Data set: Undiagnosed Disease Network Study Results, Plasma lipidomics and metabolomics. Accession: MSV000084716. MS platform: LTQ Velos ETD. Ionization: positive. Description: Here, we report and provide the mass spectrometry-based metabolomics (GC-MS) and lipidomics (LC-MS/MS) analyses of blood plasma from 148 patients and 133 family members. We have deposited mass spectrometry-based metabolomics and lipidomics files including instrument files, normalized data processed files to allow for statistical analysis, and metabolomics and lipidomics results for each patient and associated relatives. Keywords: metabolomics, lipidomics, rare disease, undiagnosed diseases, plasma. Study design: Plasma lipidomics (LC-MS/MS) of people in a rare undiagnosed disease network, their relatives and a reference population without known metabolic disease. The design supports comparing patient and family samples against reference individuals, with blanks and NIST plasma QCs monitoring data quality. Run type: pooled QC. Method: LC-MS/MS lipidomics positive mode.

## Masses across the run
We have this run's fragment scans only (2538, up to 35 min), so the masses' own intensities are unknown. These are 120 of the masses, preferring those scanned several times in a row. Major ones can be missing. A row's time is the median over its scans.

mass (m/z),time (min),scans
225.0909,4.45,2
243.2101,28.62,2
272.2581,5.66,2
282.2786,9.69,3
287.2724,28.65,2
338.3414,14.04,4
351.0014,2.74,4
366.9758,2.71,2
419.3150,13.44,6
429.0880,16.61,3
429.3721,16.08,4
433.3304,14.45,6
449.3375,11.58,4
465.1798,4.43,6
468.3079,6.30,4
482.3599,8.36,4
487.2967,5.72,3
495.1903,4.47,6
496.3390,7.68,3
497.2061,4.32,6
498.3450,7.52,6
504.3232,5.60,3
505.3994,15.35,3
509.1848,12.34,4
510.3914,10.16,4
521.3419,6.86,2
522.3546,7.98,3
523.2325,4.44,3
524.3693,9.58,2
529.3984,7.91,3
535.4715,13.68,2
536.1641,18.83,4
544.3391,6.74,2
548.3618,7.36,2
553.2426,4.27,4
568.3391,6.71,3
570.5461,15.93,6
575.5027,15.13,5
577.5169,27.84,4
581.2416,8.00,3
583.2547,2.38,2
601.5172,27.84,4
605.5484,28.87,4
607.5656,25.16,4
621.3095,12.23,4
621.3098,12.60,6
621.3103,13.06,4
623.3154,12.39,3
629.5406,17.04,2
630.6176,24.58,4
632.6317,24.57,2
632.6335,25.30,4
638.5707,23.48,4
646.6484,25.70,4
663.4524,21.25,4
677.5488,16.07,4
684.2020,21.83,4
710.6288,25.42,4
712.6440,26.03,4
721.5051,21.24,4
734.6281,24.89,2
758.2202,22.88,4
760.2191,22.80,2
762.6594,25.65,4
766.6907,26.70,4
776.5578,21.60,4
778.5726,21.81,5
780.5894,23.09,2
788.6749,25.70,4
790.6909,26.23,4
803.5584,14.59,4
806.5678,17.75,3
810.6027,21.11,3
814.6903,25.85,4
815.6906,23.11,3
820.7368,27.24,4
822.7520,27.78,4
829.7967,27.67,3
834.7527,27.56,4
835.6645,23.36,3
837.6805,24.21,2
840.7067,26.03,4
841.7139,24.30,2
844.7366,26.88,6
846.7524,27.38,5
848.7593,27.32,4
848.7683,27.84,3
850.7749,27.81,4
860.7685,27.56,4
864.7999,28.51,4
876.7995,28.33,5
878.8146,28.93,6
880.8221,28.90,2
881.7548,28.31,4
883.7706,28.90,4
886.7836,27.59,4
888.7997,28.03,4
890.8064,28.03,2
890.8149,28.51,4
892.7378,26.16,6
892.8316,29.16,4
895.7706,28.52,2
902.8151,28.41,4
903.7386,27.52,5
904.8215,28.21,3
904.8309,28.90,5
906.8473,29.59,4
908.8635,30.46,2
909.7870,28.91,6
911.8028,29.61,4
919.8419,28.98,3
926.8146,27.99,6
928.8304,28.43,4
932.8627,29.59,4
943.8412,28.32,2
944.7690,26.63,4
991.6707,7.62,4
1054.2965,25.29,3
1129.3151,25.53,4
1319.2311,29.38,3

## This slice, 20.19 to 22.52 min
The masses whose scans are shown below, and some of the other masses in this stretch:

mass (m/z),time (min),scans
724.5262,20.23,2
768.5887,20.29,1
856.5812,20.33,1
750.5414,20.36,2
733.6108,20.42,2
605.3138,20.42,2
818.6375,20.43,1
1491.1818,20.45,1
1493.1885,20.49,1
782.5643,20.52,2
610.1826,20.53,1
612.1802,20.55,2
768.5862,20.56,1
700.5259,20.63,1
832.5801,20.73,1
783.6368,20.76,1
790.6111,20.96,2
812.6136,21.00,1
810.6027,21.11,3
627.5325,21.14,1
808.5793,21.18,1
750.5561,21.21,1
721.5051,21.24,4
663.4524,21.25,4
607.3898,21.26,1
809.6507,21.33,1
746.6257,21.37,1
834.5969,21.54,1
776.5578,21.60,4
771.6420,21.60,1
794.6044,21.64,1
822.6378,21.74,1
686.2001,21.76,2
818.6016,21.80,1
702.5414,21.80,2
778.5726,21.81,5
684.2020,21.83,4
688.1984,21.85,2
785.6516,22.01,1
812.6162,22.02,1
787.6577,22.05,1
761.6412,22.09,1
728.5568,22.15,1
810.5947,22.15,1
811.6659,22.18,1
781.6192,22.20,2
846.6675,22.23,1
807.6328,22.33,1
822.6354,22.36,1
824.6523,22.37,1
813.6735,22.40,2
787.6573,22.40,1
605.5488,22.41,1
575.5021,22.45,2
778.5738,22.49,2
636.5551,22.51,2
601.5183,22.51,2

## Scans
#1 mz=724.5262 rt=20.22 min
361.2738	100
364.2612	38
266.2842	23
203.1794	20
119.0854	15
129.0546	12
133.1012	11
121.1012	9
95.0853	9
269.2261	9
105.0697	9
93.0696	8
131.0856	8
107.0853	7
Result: Composition C41H75NO7P+; not identified further. Estimated probability 1.00. Class: Glycerophospholipids.
Peaks:
  364.2612 C18H39NO4P+
  361.2738 C23H37O3+
  269.2261 C20H29+
  266.2842 C18H36N+
  203.1794 C15H23+
  133.1012 C10H13+
  131.0856 C10H11+
  129.0546 C6H9O3+
  121.1012 C9H13+
  119.0854 C9H11+
  107.0853 C8H11+
  105.0697 C8H9+
  95.0853 C7H11+
  93.0696 C7H9+

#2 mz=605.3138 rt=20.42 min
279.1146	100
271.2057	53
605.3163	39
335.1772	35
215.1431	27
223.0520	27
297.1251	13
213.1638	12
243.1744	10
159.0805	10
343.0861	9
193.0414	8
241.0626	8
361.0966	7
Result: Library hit: Bis (2,4-di-tert-butylphenyl) pentaerythritol diphosphite; C33H50O6P2; [M+H]+; CC(C)(C)c1ccc(OP2OCC3(CO2)COP(Oc2ccc(C(C)(C)C)cc2C(C)(C)C)OC3)c(C(C)(C)C)c1.
Peaks:
  605.3163 C33H51O6P2+ precursor
  335.1772 C19H28O3P+
  279.1146 C15H20O3P+
  271.2057 C19H27O+
  243.1744 C17H23O+
  223.0520 C11H12O3P+
  215.1431 C15H19O+
  213.1638 C16H21+
  159.0805 C11H11O+

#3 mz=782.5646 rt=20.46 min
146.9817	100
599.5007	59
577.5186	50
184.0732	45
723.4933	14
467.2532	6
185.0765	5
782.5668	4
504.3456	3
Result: [M+Na]+ of PC 34:1, C42H82NO8P. Estimated probability 0.97.
Peaks:
  782.5668 C42H82NNaO8P+ precursor
  723.4933 C39H73NaO8P+ (C3H9N lost)
  467.2532 C23H41NaO6P+
  146.9817 C2H5NaO4P+

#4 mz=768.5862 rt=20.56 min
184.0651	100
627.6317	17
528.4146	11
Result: A weak lead: PC O-34:1, C42H84NO7P, [M+Na]+. Estimated probability 0.64.
Peaks:
  528.4146 C28H60NNaO4P+

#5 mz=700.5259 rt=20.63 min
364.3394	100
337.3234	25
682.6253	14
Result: Composition C39H75NO7P+; not identified further. This scan alone may not settle the call. Some main peaks are unassigned, so the spectrum may be mixed.

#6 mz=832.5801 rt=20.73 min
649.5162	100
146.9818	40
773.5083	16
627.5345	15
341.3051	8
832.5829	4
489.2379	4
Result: A weak lead: PC 38:4, C46H84NO8P, [M+Na]+. Estimated probability 0.50.
Peaks:
  832.5829 C46H84NNaO8P+ precursor
  773.5083 C43H75NaO8P+ (C3H9N lost)
  489.2379 C25H39NaO6P+
  341.3051 C21H41O3+
  146.9818 C2H5NaO4P+

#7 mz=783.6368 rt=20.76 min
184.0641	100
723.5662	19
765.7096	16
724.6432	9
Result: Probably SM 40:3;O2, C45H87N2O6P, as [M+H]+. This scan alone may not settle the call. Estimated probability 0.84.
Peaks:
  723.5662 C43H80O6P+ (C2H8N2 lost)

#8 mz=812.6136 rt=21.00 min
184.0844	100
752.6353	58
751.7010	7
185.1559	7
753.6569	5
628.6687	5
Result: Composition C46H87NO8P+; not identified further. This scan alone may not settle the call.

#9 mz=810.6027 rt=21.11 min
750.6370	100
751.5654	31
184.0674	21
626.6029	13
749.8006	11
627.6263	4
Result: Composition C46H85NO8P+; not identified further. Some main peaks are unassigned, so the spectrum may be mixed.

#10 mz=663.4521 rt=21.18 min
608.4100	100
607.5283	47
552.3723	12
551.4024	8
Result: Composition C42H64O4P+; not identified further. This scan alone may not settle the call.

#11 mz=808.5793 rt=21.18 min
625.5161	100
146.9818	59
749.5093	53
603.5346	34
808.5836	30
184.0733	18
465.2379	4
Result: Ion formula probably C44H84NNaO8P+. Estimated probability 0.64. Class: Glycerophospholipids.
Peaks:
  808.5836 C44H84NNaO8P+ precursor
  749.5093 C41H75NaO8P+ (C3H9N lost)
  603.5346 C39H71O4+
  146.9818 C2H5NaO4P+

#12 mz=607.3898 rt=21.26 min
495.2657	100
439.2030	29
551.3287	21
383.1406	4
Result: Ion C38H56O4P+, likely [M+H]+ of C38H55O4P; structure open. Estimated probability 0.88. Class: Organic phosphoric acids and derivatives.
Peaks:
  551.3287 C34H48O4P+ (C4H8 lost)
  495.2657 C30H40O4P+
  439.2030 C26H32O4P+
Candidates for C38H55O4P [M+H]+, with the chance of each:
  CC(C)(C)c1ccc(OP(=O)(Oc2ccc(C(C)(C)C)cc2C(C)(C)C)Oc2ccc(C(C)(C)C)cc2C(C)(C)C)cc1 (in silico): 0.16
  (2-tert-butylphenyl) bis(2,4-ditert-butylphenyl) phosphate, CC(C)(C)c1ccc(OP(=O)(Oc2ccccc2C(C)(C)C)Oc2ccc(C(C)(C)C)cc2C(C)(C)C)c(C(C)(C)C)c1: 0.04
  not listed: 0.80

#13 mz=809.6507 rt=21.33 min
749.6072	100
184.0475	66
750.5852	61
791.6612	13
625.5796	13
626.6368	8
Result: Ion formula probably C47H90N2O6P+. This scan alone may not settle the call.

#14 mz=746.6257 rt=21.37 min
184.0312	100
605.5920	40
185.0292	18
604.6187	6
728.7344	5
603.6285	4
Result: Ion formula probably C42H86N2O6P+. What was isolated is the M+1 isotope of that ion. Estimated probability 0.51.

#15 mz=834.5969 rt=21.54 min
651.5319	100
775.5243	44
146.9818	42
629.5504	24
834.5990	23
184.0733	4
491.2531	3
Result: Ion formula probably C46H86NNaO8P+. Estimated probability 0.59. Class: Glycerophospholipids.
Peaks:
  834.5990 C46H86NNaO8P+ precursor
  775.5243 C43H77NaO8P+ (C3H9N lost)
  629.5504 C41H73O4+
  146.9818 C2H5NaO4P+

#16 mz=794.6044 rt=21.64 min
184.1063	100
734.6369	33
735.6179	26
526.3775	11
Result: Ion formula probably C46H85NO7P+. This scan alone may not settle the call. Some main peaks are unassigned, so the spectrum may be mixed.

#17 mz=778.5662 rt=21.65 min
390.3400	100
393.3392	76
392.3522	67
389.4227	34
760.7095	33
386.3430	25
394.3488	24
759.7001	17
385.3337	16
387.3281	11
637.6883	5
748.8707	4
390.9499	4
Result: Ion formula probably C45H79NO7P+. What was isolated is the M+2 isotope of that ion. Estimated probability 0.50.

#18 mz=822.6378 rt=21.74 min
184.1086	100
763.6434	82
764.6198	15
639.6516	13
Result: Ion formula probably C48H89NO7P+. This scan alone may not settle the call. Estimated probability 0.69.

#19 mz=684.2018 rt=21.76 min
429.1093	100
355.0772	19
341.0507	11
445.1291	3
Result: Reads as siloxane background ion. This scan alone may not settle the call. Estimated probability 0.93.

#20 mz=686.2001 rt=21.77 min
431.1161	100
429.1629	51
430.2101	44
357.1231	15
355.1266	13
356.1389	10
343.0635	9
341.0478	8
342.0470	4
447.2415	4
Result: Reads as siloxane background ion. This scan alone may not settle the call. Estimated probability 0.93.

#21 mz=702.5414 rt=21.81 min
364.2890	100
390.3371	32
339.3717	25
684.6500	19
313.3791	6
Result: Ion formula probably C39H77NO7P+. Estimated probability 0.51.
Peaks:
  390.3371 C25H44NO2+

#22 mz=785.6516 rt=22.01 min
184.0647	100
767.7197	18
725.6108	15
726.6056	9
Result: Ion C45H90N2O6P+, likely [M+H]+ of C45H89N2O6P; structure open. This scan alone may not settle the call. Estimated probability 0.79.

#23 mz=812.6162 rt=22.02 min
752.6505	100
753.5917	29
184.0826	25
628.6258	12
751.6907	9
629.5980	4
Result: Ion formula probably C46H87NO8P+. Some main peaks are unassigned, so the spectrum may be mixed.

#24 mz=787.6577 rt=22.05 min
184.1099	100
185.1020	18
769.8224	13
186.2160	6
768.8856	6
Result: Ion formula probably C45H90N2O6P+. What was isolated is the M+2 isotope of that ion. Estimated probability 0.55.

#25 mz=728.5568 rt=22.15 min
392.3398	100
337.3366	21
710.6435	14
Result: Composition C41H79NO7P+; not identified further. Estimated probability 0.97. Class: Glycerophospholipids. This scan alone may not settle the call.

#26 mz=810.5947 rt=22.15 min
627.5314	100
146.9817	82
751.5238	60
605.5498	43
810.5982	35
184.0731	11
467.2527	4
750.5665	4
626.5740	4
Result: Ion formula probably C44H86NNaO8P+. This scan alone may not settle the call. Estimated probability 0.76.
Peaks:
  810.5982 C44H86NNaO8P+ precursor
  751.5238 C41H77NaO8P+ (C3H9N lost)
  627.5314 C39H72NaO4+
  146.9817 C2H5NaO4P+

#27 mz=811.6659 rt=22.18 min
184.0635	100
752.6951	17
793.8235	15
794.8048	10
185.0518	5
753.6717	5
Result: Probably SM 42:3;O2, C47H91N2O6P, as [M+H]+. This scan alone may not settle the call. Estimated probability 0.77.
Peaks:
  184.0635 C11H8N2O+•

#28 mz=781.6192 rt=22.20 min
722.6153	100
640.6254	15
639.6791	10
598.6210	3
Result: Composition C43H87N2NaO6P+; not identified further. This scan alone may not settle the call.

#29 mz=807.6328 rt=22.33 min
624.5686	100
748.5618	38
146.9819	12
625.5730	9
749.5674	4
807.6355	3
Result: A weak lead: SM 40:2;O2, C45H89N2O6P, [M+Na]+. Estimated probability 0.51.
Peaks:
  807.6355 C45H89N2NaO6P+ precursor
  748.5618 C42H80NNaO6P+ (C3H9N lost)
  146.9819 C2H5NaO4P+

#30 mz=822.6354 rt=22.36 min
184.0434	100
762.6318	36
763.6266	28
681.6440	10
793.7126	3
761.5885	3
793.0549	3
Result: Ion C48H89NO7P+, likely [M+H]+ of C48H88NO7P; structure open. This scan alone may not settle the call. Estimated probability 0.74.
Peaks:
  763.6266 C46H86NO5P+•

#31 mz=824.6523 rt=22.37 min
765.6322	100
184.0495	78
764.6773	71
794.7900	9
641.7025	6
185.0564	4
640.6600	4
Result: Ion formula probably C48H91NO7P+. This scan alone may not settle the call.

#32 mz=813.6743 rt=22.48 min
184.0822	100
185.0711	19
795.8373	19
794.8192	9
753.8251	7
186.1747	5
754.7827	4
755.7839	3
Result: Ion formula probably C47H92N2O6P+. What was isolated is the M+2 isotope of that ion.

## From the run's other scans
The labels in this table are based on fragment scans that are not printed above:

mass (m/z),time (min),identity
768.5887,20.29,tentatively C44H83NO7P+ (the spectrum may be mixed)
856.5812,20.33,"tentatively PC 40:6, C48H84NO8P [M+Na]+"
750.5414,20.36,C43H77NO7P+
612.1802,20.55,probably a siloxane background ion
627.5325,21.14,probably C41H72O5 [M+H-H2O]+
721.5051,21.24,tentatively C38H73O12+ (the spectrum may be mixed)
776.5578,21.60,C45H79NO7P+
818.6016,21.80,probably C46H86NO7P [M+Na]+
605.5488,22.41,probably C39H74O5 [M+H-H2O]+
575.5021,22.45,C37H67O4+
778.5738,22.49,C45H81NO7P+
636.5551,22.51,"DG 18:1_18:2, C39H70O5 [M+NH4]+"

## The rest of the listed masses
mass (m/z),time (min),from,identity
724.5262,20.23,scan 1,C41H75NO7P+
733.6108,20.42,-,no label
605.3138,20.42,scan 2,"putatively Bis (2,4-di-tert-butylphenyl) pentaerythritol diphosphite, C33H50O6P2 [M+H]+, usually a lab contaminant"
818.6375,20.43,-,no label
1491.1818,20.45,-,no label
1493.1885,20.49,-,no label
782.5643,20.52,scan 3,"PC 34:1, C42H82NO8P [M+Na]+"
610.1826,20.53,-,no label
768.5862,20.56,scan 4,"tentatively PC O-34:1, C42H84NO7P [M+Na]+"
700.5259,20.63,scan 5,probably C39H75NO7P+ (the spectrum may be mixed)
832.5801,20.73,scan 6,"tentatively PC 38:4, C46H84NO8P [M+Na]+"
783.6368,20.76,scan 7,"likely SM 40:3;O2, C45H87N2O6P [M+H]+"
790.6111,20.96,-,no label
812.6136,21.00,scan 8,probably C46H87NO8P+
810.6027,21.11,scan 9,probably C46H85NO8P+ (the spectrum may be mixed)
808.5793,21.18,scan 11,tentatively C44H84NNaO8P+
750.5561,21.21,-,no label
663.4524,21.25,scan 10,probably C42H64O4P+
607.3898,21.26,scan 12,probably C38H55O4P [M+H]+
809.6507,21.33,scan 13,tentatively C47H90N2O6P+
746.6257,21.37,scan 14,perhaps an isotope peak of C42H86N2O6P+
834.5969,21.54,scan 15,tentatively C46H86NNaO8P+
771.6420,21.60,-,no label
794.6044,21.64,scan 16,tentatively C46H85NO7P+ (the spectrum may be mixed)
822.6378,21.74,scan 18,tentatively C48H89NO7P+
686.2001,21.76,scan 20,probably a siloxane background ion
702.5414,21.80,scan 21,tentatively C39H77NO7P+
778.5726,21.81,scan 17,perhaps an isotope peak of C45H79NO7P+
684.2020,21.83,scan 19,probably a siloxane background ion
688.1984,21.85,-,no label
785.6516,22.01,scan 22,probably C45H89N2O6P [M+H]+
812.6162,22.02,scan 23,tentatively C46H87NO8P+ (the spectrum may be mixed)
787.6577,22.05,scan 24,perhaps an isotope peak of C45H90N2O6P+
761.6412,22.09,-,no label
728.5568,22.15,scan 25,probably C41H79NO7P+
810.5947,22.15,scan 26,tentatively C44H86NNaO8P+
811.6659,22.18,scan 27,"likely SM 42:3;O2, C47H91N2O6P [M+H]+"
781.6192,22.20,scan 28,probably C43H87N2NaO6P+
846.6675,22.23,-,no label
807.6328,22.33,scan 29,"tentatively SM 40:2;O2, C45H89N2O6P [M+Na]+"
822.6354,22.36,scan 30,probably C48H88NO7P [M+H]+
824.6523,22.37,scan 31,tentatively C48H91NO7P+
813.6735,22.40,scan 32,perhaps an isotope peak of C47H92N2O6P+
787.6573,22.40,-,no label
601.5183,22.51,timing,probably [M+H-H2O]+ of the molecule that gives 636.5551 (DG 18:1_18:2)

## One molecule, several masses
- At 22.51 min, 2 masses probably come from one molecule, DG 18:1_18:2 (C39H70O5): 636.5551 [M+NH4]+ and 601.5183 [M+H-H2O]+.